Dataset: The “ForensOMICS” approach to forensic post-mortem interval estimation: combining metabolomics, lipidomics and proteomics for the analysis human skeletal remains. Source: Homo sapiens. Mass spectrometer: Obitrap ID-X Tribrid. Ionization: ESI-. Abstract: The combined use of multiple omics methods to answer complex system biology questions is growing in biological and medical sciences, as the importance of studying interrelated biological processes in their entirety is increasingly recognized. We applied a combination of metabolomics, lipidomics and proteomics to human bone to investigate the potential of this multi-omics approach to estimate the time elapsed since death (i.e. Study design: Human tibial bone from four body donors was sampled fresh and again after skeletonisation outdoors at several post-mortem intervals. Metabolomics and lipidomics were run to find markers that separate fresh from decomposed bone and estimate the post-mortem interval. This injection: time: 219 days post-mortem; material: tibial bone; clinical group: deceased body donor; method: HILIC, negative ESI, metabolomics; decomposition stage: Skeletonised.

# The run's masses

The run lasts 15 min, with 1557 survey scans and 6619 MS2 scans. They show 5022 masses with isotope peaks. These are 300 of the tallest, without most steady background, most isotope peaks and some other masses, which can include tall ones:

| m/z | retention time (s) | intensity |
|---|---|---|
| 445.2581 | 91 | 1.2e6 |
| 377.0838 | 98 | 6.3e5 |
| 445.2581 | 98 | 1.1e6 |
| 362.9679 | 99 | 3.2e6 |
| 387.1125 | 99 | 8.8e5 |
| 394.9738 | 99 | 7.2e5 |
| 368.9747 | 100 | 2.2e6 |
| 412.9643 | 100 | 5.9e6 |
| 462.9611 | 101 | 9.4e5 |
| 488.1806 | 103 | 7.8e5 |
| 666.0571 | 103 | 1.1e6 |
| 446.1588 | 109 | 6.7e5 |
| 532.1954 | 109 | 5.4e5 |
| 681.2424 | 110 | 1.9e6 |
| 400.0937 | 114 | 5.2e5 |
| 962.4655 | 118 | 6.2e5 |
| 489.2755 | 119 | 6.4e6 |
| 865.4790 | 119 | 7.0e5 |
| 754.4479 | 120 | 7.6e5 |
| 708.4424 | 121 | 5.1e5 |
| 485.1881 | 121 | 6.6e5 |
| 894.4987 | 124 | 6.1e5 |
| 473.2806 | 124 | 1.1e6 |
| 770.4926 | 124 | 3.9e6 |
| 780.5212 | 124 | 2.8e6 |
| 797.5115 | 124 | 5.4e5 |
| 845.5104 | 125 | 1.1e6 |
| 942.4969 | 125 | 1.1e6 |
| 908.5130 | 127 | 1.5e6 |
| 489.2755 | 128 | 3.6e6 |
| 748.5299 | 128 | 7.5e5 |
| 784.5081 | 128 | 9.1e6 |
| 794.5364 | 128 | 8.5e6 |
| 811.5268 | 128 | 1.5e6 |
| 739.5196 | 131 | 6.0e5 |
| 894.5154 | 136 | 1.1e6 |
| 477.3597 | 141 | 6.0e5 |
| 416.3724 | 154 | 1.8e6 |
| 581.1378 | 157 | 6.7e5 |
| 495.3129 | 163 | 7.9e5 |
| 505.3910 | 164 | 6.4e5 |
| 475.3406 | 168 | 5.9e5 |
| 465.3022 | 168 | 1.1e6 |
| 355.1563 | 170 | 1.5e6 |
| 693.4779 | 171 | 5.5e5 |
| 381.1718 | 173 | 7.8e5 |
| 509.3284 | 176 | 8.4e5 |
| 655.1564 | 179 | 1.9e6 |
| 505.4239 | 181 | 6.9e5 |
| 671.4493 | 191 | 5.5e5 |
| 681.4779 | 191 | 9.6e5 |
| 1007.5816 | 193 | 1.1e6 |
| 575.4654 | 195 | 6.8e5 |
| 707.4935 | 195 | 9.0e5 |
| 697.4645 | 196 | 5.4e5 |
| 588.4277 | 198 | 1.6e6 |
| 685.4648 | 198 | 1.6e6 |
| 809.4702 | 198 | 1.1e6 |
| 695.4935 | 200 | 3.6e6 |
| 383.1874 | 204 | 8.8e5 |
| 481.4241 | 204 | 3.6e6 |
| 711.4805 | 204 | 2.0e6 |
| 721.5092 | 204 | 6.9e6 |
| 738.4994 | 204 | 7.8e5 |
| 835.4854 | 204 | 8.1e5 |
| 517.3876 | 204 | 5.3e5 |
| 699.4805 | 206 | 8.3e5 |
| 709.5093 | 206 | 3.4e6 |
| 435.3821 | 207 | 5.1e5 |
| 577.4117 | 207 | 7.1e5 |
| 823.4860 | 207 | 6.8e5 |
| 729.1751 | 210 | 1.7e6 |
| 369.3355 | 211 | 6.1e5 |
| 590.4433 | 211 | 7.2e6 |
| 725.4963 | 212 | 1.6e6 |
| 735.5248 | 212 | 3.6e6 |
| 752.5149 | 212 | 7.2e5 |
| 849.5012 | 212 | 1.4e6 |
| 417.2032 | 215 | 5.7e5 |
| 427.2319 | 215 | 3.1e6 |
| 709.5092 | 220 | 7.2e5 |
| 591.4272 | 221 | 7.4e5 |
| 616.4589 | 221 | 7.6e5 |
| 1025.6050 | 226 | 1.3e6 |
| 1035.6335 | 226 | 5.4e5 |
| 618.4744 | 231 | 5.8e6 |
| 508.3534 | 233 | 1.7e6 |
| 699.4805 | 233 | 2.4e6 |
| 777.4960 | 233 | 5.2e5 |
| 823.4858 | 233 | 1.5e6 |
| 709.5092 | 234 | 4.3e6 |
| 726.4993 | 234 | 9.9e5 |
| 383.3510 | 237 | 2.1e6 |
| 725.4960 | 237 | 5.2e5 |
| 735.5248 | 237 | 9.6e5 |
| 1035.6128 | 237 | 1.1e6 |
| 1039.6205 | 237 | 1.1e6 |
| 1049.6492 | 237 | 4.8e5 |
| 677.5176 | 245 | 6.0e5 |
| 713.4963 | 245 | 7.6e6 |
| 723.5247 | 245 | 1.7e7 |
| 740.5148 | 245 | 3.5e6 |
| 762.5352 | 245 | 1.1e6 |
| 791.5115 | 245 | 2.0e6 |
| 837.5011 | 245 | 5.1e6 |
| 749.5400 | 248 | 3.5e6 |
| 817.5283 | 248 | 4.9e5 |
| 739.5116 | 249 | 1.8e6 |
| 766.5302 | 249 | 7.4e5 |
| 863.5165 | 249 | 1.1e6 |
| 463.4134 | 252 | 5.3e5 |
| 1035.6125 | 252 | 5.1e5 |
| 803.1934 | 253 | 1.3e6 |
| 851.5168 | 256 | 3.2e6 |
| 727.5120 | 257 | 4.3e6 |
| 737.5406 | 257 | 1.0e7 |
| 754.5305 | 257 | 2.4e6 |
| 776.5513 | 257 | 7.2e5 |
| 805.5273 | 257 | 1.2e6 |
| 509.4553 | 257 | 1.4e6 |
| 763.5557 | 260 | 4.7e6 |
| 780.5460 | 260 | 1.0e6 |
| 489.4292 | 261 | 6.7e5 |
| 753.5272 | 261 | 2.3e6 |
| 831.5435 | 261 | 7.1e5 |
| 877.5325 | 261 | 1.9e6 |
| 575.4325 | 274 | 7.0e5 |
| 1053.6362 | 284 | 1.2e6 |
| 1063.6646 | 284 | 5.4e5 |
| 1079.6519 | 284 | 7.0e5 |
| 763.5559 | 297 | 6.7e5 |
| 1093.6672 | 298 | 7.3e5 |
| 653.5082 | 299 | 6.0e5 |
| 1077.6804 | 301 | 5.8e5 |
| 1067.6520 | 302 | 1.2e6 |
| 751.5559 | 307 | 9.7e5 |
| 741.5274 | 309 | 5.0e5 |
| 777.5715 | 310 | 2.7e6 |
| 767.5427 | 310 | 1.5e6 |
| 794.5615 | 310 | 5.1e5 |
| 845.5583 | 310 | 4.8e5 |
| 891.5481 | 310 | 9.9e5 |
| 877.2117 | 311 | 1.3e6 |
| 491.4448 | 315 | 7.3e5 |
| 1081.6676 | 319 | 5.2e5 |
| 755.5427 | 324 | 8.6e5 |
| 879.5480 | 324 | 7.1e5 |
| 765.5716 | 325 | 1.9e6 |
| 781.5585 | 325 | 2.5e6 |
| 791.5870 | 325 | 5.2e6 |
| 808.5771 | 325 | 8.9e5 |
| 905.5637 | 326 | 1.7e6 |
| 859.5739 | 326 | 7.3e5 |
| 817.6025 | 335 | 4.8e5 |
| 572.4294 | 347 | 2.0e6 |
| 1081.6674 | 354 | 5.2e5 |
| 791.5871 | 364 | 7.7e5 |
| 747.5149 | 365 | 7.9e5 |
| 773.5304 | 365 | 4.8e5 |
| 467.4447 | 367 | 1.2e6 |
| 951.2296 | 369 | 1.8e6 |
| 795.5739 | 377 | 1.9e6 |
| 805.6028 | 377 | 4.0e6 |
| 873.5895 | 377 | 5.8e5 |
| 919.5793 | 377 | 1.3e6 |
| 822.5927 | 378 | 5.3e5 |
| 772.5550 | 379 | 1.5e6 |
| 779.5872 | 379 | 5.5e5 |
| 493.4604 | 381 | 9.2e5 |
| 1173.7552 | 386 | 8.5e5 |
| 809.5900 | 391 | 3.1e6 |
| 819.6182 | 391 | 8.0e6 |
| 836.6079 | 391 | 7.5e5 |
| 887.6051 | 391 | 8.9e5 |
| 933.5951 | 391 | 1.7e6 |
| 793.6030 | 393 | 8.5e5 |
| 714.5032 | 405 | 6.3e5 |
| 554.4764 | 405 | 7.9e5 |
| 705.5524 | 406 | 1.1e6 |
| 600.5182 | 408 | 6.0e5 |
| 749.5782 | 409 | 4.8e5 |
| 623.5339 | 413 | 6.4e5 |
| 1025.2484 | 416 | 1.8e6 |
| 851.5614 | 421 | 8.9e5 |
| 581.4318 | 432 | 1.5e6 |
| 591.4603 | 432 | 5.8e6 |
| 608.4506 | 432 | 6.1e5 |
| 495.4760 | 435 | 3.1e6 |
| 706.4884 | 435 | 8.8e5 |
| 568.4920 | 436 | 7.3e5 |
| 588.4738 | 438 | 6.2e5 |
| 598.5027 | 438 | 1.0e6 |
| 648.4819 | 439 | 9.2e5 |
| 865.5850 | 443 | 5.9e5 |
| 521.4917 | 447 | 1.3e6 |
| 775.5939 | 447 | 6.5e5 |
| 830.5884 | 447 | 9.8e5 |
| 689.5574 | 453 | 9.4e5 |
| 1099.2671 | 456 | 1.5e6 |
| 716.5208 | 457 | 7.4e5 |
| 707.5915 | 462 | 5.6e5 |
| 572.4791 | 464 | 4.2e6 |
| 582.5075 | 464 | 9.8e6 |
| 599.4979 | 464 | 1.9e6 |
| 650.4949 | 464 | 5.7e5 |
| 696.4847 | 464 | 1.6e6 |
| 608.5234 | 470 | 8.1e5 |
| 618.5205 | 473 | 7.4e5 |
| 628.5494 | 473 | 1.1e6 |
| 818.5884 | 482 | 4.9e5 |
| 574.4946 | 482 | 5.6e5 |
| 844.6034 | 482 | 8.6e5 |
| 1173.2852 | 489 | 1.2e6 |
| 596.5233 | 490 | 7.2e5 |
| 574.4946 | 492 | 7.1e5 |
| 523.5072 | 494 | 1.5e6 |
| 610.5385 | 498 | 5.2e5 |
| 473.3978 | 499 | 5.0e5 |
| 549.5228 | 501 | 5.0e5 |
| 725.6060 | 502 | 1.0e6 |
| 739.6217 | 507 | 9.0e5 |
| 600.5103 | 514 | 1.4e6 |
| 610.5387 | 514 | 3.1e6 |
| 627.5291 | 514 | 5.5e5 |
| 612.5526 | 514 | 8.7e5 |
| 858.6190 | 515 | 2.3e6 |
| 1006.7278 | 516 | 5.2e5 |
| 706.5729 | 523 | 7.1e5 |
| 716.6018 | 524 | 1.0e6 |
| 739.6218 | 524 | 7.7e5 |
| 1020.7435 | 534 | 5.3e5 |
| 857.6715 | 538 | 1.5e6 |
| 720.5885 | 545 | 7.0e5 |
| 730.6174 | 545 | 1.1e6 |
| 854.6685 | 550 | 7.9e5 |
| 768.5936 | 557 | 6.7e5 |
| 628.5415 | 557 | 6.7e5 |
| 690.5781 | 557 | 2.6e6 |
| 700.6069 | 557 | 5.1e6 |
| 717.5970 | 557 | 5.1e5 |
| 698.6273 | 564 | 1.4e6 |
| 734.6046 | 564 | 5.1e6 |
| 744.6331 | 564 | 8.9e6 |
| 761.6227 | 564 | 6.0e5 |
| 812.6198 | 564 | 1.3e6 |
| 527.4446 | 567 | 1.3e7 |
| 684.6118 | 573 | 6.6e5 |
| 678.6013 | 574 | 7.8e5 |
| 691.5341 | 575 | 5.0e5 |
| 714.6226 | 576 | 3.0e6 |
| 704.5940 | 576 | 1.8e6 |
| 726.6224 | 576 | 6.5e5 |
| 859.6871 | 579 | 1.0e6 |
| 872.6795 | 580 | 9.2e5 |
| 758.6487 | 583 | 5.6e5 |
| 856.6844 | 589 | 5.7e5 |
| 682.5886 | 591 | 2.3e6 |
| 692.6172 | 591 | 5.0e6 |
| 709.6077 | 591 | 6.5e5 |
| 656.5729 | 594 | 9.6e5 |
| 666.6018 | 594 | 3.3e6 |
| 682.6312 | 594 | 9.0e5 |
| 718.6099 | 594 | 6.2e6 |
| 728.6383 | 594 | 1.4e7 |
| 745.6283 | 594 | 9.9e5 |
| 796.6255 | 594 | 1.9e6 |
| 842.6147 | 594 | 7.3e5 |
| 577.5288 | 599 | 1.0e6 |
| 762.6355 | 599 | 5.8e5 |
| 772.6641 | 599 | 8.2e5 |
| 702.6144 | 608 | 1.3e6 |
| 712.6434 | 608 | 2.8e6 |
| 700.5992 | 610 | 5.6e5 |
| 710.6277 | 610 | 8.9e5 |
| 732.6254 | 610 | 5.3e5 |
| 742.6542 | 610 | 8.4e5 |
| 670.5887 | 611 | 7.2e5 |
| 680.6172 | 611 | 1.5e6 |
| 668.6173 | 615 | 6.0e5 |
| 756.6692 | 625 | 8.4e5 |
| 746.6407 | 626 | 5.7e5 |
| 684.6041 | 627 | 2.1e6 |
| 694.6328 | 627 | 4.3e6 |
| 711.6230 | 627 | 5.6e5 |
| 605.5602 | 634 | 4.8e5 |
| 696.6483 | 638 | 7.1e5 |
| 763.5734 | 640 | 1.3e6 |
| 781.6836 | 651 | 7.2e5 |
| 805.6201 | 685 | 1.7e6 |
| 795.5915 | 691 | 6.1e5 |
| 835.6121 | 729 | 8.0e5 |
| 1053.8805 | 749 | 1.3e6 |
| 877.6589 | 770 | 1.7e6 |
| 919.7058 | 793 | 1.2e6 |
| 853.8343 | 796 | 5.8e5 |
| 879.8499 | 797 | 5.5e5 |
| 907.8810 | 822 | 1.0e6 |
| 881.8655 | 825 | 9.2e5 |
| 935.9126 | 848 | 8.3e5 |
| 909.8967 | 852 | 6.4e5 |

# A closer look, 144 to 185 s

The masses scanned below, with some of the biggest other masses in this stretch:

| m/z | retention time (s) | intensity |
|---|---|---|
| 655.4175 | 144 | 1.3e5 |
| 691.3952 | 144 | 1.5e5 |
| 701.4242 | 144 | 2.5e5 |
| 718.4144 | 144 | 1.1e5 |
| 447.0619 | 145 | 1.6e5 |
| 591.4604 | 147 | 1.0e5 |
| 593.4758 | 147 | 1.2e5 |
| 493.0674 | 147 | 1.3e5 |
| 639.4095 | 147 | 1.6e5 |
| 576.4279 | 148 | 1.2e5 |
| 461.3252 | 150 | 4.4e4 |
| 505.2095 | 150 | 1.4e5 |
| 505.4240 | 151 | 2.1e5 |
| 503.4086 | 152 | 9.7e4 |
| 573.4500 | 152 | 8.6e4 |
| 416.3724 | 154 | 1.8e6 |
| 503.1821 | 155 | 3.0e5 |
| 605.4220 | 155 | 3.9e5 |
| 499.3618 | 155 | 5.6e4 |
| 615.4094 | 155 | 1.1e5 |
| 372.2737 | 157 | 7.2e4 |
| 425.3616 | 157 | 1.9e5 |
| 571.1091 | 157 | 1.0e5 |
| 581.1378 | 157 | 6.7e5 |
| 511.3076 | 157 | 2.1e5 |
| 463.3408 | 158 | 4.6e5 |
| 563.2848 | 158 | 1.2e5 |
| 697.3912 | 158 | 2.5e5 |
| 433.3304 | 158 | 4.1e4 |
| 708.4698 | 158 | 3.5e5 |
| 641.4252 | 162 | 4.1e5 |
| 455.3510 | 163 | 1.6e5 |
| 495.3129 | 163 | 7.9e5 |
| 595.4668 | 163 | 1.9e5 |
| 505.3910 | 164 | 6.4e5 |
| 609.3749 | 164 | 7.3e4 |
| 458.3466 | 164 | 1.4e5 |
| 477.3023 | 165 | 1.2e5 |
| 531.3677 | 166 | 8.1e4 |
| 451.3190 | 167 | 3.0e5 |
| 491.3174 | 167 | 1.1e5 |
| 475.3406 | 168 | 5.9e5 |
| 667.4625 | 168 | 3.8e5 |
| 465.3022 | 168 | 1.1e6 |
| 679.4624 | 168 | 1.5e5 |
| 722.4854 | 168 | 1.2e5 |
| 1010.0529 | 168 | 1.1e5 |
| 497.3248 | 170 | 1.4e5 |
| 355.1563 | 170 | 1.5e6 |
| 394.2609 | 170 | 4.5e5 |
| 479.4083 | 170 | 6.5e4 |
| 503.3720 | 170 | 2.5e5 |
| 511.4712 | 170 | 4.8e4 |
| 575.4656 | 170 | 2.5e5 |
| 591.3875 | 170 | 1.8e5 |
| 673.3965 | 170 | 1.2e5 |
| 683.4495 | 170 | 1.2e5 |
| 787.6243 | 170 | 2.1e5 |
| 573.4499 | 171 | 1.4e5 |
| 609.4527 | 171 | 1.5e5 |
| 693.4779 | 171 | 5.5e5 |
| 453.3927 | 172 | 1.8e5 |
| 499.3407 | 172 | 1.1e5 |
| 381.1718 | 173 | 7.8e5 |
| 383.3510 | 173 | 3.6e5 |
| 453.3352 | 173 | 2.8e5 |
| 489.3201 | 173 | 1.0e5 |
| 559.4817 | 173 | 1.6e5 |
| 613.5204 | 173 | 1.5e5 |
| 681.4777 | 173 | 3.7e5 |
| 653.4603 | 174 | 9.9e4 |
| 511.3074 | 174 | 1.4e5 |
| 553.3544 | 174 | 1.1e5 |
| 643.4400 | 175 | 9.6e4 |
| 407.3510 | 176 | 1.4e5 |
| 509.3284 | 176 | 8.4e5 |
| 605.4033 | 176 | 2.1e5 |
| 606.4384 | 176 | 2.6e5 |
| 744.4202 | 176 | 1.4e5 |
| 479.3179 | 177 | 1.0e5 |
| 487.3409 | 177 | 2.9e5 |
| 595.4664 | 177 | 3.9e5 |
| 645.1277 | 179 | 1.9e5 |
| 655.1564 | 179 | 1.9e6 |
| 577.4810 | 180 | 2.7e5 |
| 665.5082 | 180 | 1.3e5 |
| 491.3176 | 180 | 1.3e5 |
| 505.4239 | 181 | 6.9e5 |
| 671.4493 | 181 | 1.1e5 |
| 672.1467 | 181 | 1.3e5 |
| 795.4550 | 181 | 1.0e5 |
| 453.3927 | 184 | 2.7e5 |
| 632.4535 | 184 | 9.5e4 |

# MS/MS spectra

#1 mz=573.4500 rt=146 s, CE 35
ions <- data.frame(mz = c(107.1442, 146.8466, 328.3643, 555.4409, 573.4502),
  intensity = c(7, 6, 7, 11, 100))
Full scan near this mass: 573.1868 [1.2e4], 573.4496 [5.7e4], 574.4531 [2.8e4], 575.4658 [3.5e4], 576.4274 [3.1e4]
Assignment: Tentative composition C36H61O5-. This ion alone may not settle the call.

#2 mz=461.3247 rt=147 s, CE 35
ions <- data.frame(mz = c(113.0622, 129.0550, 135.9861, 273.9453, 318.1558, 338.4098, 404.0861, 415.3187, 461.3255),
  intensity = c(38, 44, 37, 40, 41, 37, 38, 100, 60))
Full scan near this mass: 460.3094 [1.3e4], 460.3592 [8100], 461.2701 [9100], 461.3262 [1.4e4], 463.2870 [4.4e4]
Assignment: Tentative composition C28H45O5-.

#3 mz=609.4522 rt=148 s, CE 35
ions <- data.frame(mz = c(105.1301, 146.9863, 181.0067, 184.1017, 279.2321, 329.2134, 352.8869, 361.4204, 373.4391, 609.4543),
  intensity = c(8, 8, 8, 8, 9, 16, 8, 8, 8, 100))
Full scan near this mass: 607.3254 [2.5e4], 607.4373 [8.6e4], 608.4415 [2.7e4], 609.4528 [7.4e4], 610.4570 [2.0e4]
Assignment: Tentative composition C36H63O7-. What was isolated is the M+2 isotope of that ion.

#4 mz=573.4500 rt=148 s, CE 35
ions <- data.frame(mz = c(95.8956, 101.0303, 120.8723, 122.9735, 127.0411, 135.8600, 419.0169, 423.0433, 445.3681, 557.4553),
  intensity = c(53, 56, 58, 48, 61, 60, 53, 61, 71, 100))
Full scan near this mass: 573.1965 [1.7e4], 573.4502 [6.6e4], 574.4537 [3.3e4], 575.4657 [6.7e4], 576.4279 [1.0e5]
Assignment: Tentative composition C36H61O5-. This ion alone may not settle the call. Much of the strong signal is not assigned to this ion.

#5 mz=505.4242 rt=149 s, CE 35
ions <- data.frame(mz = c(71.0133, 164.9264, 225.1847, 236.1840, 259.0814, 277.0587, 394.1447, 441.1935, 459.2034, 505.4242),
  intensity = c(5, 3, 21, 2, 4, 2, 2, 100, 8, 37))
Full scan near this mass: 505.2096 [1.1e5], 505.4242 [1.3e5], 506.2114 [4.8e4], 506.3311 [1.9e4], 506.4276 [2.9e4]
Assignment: Tentative composition C32H57O4-. Much of the strong signal is not assigned to this ion. The spectrum may be mixed.

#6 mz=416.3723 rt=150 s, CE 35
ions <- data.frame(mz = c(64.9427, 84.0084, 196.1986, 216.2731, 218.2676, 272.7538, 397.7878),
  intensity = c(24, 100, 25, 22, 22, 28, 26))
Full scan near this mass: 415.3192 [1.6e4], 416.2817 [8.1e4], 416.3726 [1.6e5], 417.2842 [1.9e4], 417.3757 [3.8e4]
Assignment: Tentative formulas, best first: C24H50NO4-, score 0.08.

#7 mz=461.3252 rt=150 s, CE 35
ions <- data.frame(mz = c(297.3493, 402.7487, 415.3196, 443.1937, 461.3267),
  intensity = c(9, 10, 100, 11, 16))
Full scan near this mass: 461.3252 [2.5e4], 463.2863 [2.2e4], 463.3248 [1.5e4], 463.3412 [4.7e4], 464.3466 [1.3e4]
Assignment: Tentative composition C28H45O5-. (p = 0.89).
Peak assignments:
- m/z 461.3267 C28H45O5- (precursor)
- m/z 415.3196 C27H43O3- loss of CH2O2

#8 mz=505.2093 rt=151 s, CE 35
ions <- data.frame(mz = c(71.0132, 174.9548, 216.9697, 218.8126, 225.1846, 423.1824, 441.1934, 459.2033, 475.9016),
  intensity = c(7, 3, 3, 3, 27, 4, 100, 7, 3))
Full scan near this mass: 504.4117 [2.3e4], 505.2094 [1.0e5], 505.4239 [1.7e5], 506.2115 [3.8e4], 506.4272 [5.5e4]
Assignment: Precursor loses CH2O2 + H2O to 441.1934. Tentative formulas, best first: C23H37O10S-, score 0.15. The spectrum may be mixed.

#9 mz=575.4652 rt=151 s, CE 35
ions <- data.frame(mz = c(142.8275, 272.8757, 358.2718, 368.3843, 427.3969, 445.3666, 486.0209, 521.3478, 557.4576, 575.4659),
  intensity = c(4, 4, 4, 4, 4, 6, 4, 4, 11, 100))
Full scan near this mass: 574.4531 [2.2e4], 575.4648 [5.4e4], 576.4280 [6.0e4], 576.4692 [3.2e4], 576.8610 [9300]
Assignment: Tentative composition C36H63O5-. A better scan would help confirm this.

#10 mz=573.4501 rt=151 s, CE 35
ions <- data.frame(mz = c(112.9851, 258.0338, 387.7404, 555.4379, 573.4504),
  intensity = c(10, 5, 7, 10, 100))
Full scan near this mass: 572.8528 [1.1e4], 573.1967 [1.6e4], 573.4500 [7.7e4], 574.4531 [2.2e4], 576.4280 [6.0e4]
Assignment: Tentative composition C36H61O5-. This ion alone may not settle the call.

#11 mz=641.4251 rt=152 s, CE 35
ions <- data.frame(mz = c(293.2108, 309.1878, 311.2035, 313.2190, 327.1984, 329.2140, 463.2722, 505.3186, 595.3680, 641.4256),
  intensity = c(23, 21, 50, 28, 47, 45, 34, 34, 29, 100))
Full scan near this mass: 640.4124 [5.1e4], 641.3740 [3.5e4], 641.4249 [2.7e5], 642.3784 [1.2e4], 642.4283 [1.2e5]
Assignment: Tentative composition C36H65O5S2-. (p = 0.71).
Peak assignments:
- m/z 641.4256 C36H65O5S2- (precursor)
- m/z 293.2108 C18H29O3-

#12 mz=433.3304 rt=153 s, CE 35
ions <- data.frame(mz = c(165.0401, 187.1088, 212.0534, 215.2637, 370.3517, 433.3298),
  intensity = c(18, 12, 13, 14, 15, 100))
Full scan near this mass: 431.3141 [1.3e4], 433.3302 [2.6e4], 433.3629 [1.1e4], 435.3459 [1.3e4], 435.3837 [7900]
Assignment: Tentative composition C27H45O4-. A better scan would help confirm this.

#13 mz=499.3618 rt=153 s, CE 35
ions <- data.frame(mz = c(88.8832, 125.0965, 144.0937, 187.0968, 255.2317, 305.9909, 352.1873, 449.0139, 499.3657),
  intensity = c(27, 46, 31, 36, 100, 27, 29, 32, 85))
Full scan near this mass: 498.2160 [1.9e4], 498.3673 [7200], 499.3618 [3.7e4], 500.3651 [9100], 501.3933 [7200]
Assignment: Tentative composition C28H51O7-.
Peak assignments:
- m/z 499.3657 C28H51O7- (precursor)
- m/z 255.2317 C16H31O2-
- m/z 187.0968 C9H15O4-
- m/z 125.0965 C8H13O-

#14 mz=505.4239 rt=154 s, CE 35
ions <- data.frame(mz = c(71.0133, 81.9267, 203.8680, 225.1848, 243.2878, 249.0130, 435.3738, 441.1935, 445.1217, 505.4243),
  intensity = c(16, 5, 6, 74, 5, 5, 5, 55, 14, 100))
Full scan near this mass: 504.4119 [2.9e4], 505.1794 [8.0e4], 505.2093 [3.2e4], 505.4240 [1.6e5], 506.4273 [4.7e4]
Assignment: Likely formula C32H58O4 ([M-H]-, ion C32H57O4-). (p = 0.72).
Peak assignments:
- m/z 505.4243 C32H57O4- (precursor)
- m/z 225.1848 C14H25O2-
- m/z 71.0133 C3H3O2-

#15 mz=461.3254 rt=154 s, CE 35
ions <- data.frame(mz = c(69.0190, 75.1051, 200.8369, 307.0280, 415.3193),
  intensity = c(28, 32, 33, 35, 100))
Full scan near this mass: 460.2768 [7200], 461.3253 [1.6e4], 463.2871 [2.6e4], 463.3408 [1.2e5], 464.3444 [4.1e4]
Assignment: Tentative composition C28H45O5-.

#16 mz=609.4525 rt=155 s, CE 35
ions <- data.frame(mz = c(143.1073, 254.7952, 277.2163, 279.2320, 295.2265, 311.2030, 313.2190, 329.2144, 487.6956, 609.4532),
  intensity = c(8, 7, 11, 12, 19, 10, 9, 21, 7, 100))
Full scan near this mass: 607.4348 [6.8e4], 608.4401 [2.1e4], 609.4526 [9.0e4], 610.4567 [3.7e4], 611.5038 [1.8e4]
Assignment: Tentative composition C36H63O7-. What was isolated is the M+2 isotope of that ion.

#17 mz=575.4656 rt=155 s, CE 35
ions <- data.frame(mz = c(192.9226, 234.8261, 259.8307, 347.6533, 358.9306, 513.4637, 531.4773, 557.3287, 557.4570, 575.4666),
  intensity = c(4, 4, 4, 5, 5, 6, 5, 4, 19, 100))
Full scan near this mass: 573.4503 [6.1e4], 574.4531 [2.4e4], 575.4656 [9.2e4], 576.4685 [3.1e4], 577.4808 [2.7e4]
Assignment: Tentative composition C36H63O5-.

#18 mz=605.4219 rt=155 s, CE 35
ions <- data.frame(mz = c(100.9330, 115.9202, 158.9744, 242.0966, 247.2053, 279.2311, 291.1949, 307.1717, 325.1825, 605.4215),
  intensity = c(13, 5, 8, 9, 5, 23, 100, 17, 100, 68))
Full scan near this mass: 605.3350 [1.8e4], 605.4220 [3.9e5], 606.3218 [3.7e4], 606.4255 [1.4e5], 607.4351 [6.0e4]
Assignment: No confident match or formula.

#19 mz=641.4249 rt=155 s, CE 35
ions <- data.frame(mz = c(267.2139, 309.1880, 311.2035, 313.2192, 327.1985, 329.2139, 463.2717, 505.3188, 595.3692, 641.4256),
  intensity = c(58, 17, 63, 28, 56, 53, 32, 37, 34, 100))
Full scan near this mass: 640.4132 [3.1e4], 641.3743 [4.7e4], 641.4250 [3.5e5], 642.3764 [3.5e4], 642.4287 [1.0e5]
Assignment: Tentative composition C36H65O5S2-. (p = 0.71).
Peak assignments:
- m/z 641.4256 C36H65O5S2- (precursor)
- m/z 313.2192 C18H33O2S-
- m/z 309.1880 C18H29O2S-
- m/z 267.2139 C17H31S-

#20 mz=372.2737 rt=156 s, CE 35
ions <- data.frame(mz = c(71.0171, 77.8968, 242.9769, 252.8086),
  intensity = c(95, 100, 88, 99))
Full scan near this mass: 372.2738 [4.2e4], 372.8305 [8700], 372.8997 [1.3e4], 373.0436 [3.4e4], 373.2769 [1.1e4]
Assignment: Tentative composition C20H38NO5-. A better scan would help confirm this. Much of the strong signal is not assigned to this ion.

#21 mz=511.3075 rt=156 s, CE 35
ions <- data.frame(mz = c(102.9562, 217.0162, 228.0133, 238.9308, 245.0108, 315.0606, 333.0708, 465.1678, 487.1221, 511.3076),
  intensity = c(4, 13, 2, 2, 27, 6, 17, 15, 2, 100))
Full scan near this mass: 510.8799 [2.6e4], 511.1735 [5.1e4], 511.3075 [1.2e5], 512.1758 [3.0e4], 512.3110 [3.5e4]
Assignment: Tentative composition C28H47O6S-. This ion alone may not settle the call.

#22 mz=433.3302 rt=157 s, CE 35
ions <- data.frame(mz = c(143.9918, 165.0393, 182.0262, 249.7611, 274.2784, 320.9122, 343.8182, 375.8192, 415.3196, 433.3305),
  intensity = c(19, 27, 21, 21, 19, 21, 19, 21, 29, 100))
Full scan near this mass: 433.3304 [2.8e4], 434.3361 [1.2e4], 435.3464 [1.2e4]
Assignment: Composition C27H45O4-; not identified further. A better scan would help confirm this. Much of the strong signal is not assigned to this ion.

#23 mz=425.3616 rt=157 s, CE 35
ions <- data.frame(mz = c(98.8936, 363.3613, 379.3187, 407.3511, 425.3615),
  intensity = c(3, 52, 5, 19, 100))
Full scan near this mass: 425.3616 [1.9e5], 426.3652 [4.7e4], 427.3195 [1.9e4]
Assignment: Likely formula C26H50O4 ([M-H]-, ion C26H49O4-). (p = 0.74).
Peak assignments:
- m/z 425.3615 C26H49O4- (precursor)
- m/z 407.3511 C26H47O3- loss of H2O
- m/z 379.3187 C24H43O3- loss of C2H6O
- m/z 363.3613 C25H47O- loss of CH2O3
Possible structures for C26H50O4 [M-H]- (probability):
- Hexacosanedioate, O=C(O)CCCCCCCCCCCCCCCCCCCCCCCCC(=O)O, p=0.07
- other, p=0.93

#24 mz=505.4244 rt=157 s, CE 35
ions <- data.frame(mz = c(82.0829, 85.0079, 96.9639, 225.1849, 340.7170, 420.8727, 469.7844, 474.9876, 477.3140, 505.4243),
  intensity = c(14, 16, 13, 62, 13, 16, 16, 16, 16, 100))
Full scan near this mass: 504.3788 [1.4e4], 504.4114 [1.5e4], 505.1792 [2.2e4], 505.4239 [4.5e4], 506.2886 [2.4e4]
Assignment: Tentative composition C32H57O4-. A better scan would help confirm this.

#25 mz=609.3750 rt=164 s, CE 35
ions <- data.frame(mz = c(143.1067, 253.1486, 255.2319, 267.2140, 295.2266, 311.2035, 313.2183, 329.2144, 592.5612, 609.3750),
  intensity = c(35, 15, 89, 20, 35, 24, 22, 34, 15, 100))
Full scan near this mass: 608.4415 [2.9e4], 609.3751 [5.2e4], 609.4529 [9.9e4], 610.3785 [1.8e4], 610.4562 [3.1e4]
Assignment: Tentative composition C30H58O10P-. The spectrum may be mixed.
Peak assignments:
- m/z 609.3750 C30H58O10P- (precursor)
- m/z 313.2183 C21H29O2-
- m/z 295.2266 C18H31O3-
- m/z 255.2319 C16H31O2-
- m/z 143.1067 C8H15O2-

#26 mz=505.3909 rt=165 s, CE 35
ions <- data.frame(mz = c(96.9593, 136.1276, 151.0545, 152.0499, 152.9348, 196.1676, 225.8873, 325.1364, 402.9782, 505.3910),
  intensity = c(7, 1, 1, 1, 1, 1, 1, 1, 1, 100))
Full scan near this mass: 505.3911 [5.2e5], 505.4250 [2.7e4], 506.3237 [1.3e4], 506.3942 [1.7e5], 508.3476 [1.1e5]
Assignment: Tentative formulas, best first: C28H57O5S-, score 0.10.

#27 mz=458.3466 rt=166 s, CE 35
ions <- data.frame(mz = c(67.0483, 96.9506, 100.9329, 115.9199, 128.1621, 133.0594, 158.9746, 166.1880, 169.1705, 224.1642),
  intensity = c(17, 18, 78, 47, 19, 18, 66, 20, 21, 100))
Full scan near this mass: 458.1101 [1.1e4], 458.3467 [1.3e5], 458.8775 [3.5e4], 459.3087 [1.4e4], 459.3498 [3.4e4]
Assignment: Tentative composition C25H48NO6-. A better scan would help confirm this. Much of the strong signal is not assigned to this ion.

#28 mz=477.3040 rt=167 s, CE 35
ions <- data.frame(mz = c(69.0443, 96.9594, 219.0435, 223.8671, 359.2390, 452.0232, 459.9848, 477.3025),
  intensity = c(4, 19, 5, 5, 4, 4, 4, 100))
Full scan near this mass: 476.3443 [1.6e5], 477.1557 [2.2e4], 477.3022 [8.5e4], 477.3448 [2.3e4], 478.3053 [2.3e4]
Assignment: Tentative composition C28H45O4S-. This ion alone may not settle the call. (p = 0.88).
Peak assignments:
- m/z 477.3025 C28H45O4S- (precursor)
- m/z 96.9594 HO4S-

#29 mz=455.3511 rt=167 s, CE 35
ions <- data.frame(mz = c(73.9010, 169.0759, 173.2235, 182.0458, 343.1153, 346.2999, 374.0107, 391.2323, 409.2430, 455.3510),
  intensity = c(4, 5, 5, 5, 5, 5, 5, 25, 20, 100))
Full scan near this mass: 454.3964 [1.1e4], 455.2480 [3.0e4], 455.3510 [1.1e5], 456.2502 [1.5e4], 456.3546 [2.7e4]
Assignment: Composition C30H47O3-; not identified further. A better scan would help confirm this.

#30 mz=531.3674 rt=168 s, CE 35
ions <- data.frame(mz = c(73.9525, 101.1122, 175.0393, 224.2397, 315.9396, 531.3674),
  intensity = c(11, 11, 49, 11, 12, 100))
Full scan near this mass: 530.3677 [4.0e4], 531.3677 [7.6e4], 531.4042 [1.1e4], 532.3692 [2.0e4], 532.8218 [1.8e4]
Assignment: Tentative composition C32H51O6-. A better scan would help confirm this. (p = 0.76).
Peak assignments:
- m/z 531.3674 C32H51O6- (precursor)
- m/z 175.0393 C10H7O3-
Possible structures for C32H52O6 [M-H]- (probability):
- COc1cc(C=CC(=O)OCCCCCCCCCCCCCCCCCCCCCC(=O)O)ccc1O, p=0.33
- other, p=0.67

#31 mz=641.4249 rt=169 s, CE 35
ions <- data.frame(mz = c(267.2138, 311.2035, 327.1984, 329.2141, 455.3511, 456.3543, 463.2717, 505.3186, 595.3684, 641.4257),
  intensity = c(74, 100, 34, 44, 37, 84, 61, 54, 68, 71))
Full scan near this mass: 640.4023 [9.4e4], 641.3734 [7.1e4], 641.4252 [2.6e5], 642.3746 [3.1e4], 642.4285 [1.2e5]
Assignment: Tentative composition C36H65O5S2-. (p = 0.71).
Peak assignments:
- m/z 641.4257 C36H65O5S2- (precursor)
- m/z 455.3511 C27H51O3S- loss of C9H14O2S
- m/z 267.2138 C17H31S-

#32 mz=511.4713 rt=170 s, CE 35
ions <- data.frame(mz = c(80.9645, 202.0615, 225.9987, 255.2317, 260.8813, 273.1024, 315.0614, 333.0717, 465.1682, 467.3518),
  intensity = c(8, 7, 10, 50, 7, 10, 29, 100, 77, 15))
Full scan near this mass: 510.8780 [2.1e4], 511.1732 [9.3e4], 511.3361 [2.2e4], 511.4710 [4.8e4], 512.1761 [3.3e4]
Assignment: Composition C32H63O4-; not identified further. Much of the strong signal is not assigned to this ion. The spectrum may be mixed.

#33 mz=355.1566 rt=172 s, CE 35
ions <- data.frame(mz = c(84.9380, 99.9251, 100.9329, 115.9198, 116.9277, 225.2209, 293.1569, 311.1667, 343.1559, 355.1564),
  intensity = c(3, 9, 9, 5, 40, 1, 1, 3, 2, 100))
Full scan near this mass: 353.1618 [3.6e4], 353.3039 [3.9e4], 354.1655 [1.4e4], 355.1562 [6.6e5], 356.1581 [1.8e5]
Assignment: Probably not a sample metabolite as such: iron adduct ion, FeC17H31O4-. (p = 0.54)

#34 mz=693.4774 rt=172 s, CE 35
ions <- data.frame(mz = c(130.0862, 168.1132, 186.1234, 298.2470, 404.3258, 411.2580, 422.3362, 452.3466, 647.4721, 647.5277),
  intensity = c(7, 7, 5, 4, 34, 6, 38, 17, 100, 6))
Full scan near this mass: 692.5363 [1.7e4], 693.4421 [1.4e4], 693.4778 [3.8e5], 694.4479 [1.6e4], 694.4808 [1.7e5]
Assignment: Precursor loses CH2O2 to 647.4721. Tentative formulas, best first: C37H65N4O8-, score 0.09.

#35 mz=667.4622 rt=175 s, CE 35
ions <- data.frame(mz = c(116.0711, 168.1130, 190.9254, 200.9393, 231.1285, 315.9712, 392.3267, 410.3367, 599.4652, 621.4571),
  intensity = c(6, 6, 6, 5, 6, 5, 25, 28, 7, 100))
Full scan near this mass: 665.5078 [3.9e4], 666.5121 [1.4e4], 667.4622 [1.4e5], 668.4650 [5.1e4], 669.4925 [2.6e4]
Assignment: Tentative composition C35H63N4O8-. A better scan would help confirm this. (p = 0.79).
Peak assignments:
- m/z 621.4571 C34H61N4O6- loss of CH2O2
- m/z 599.4652 C33H63N2O7- loss of C2N2O
- m/z 410.3367 C23H44N3O3-
- m/z 392.3267 C23H42N3O2-
- m/z 168.1130 C8H14N3O-
- m/z 116.0711 C5H10NO2-

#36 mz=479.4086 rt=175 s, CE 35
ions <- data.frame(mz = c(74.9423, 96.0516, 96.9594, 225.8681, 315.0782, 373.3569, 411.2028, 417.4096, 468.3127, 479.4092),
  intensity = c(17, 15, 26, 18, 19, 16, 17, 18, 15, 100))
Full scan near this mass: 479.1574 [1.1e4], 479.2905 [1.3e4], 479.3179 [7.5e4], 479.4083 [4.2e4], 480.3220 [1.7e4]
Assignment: Tentative composition C30H55O4-. A better scan would help confirm this. The spectrum may be mixed.

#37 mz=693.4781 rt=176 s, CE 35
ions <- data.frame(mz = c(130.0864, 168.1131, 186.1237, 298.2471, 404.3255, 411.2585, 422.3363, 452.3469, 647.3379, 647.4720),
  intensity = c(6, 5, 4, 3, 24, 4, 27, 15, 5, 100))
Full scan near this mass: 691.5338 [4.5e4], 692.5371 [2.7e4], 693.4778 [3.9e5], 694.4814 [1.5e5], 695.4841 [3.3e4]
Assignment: Precursor loses CH2O2 to 647.4720. Tentative formulas, best first: C37H65N4O8-, score 0.10.

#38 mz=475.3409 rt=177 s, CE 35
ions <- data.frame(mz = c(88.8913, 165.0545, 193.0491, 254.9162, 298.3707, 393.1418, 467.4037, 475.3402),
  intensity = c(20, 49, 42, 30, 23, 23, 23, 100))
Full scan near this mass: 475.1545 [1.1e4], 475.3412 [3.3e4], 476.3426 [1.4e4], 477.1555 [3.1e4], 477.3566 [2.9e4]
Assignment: Tentative composition C29H47O5-. A better scan would help confirm this.

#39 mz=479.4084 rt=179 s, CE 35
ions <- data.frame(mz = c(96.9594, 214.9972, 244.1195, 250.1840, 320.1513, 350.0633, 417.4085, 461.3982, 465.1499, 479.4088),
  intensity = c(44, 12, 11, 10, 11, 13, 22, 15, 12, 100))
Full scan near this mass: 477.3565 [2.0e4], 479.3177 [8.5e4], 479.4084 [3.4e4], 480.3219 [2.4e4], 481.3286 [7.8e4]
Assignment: Tentative composition C30H55O4-. A better scan would help confirm this. The spectrum may be mixed.

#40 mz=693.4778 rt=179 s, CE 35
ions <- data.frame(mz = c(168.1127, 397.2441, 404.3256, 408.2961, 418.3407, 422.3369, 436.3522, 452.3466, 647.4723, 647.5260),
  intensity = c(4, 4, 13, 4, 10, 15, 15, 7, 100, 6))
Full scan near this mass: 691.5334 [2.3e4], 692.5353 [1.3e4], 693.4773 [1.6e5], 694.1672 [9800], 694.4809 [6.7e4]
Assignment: Tentative composition C37H65N4O8-. (p = 0.62).
Peak assignments:
- m/z 647.4723 C36H63N4O6- loss of CH2O2
- m/z 452.3466 C25H46N3O4-
- m/z 436.3522 C25H46N3O3-
- m/z 422.3369 C24H44N3O3-
- m/z 418.3407 C25H44N3O2-
- m/z 404.3256 C24H42N3O2-

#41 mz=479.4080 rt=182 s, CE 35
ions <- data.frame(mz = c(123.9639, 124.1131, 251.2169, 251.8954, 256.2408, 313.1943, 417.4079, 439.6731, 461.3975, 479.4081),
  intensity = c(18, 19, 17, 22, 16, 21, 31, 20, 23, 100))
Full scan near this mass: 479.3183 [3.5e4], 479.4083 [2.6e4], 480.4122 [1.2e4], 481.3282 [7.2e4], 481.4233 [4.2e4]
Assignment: Tentative composition C30H55O4-. A better scan would help confirm this. The spectrum may be mixed.

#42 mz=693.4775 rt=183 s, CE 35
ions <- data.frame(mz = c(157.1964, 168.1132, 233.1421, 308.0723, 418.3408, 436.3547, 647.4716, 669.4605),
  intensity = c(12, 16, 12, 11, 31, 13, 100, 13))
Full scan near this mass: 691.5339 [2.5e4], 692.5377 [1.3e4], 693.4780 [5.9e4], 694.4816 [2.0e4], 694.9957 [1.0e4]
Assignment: Tentative composition C37H65N4O8-. (p = 0.62).
Peak assignments:
- m/z 647.4716 C36H63N4O6- loss of CH2O2
- m/z 418.3408 C25H44N3O2-
- m/z 168.1132 C8H14N3O-
- m/z 157.1964 C11H25-

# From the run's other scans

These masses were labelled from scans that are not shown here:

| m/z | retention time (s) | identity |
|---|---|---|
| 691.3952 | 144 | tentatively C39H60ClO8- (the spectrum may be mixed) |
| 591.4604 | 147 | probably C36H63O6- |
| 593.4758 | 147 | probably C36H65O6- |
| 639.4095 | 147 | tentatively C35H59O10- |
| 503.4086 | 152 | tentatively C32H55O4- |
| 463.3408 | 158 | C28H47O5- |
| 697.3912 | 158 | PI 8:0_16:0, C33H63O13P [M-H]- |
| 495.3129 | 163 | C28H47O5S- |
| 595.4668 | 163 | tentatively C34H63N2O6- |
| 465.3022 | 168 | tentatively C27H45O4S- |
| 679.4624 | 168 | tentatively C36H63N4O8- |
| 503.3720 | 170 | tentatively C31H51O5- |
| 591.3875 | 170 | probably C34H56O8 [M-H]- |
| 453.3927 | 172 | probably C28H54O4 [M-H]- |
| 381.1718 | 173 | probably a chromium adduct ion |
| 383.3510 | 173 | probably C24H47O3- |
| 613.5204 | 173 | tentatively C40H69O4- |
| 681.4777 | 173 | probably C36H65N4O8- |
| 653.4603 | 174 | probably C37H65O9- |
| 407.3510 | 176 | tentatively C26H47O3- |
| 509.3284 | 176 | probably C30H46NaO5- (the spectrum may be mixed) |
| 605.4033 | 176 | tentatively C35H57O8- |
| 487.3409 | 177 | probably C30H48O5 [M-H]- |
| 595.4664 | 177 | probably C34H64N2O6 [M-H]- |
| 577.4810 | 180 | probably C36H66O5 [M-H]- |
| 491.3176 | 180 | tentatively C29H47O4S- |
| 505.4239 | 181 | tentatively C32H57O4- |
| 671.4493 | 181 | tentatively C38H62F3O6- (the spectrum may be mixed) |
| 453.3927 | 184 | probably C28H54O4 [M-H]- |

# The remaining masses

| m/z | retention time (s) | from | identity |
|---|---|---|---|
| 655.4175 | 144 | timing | probably [M-H]- of the molecule that gives 691.3952 (tentatively C39H60O8) |
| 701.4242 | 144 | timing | probably [M+HCOO]- of the molecule that gives 691.3952 (tentatively C39H60O8) |
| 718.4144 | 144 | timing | probably [M+NO3]- of the molecule that gives 691.3952 (tentatively C39H60O8) |
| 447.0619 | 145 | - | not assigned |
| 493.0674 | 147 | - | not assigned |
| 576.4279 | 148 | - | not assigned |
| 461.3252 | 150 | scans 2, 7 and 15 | tentatively C28H45O5- |
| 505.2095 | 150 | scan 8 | not assigned |
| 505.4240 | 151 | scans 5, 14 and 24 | probably C32H58O4 [M-H]- |
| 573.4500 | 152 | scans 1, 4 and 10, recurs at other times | tentatively C36H61O5- (perhaps background, or a peak's tail) |
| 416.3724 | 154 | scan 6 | not assigned |
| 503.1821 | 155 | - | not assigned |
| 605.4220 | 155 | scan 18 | not assigned |
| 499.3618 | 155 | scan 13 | tentatively C28H51O7- |
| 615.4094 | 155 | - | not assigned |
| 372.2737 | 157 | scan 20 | tentatively C20H38NO5- (the spectrum may be mixed) |
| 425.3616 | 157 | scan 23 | probably C26H50O4 [M-H]- |
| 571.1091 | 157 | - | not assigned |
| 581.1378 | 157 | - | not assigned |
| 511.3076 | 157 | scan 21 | tentatively C28H47O6S- |
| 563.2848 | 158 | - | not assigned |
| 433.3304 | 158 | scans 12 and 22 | tentatively C27H45O4- |
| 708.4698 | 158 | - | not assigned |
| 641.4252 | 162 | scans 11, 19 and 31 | tentatively C36H65O5S2- |
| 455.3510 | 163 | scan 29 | probably C30H47O3- |
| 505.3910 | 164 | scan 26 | not assigned |
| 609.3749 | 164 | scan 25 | tentatively C30H58O10P- (the spectrum may be mixed) |
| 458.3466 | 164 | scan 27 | tentatively C25H48NO6- (the spectrum may be mixed) |
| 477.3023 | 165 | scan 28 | tentatively C28H45O4S- |
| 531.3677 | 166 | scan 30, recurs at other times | tentatively C32H51O6- (perhaps background, or a peak's tail) |
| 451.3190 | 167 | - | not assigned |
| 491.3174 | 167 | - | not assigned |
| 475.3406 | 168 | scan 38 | tentatively C29H47O5- |
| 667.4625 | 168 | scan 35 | tentatively C35H63N4O8- |
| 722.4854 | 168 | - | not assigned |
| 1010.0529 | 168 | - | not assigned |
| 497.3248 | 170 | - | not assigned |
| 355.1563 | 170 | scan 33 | probably an iron adduct ion |
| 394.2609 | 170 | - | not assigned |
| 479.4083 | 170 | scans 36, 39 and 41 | tentatively C30H55O4- (the spectrum may be mixed) |
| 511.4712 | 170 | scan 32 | probably C32H63O4- (the spectrum may be mixed) |
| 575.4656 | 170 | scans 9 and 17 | tentatively C36H63O5- |
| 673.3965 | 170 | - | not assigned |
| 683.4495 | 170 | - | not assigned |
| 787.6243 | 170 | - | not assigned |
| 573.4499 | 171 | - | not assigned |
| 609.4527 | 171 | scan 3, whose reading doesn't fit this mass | not assigned |
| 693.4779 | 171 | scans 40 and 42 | tentatively C37H65N4O8- |
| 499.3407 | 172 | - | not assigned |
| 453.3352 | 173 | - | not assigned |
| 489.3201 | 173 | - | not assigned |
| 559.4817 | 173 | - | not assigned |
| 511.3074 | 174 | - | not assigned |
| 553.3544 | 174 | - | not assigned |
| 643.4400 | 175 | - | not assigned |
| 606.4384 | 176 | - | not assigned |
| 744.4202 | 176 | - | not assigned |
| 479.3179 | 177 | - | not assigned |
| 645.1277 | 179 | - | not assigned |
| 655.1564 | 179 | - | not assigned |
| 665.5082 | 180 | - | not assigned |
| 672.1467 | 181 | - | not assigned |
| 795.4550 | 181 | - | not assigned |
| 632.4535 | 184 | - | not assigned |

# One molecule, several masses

- At 144 s, 4 masses probably come from one molecule, C39H60O8: 691.3952 [M+Cl]-, 655.4175 [M-H]-, 701.4242 [M+HCOO]- and 718.4144 [M+NO3]-.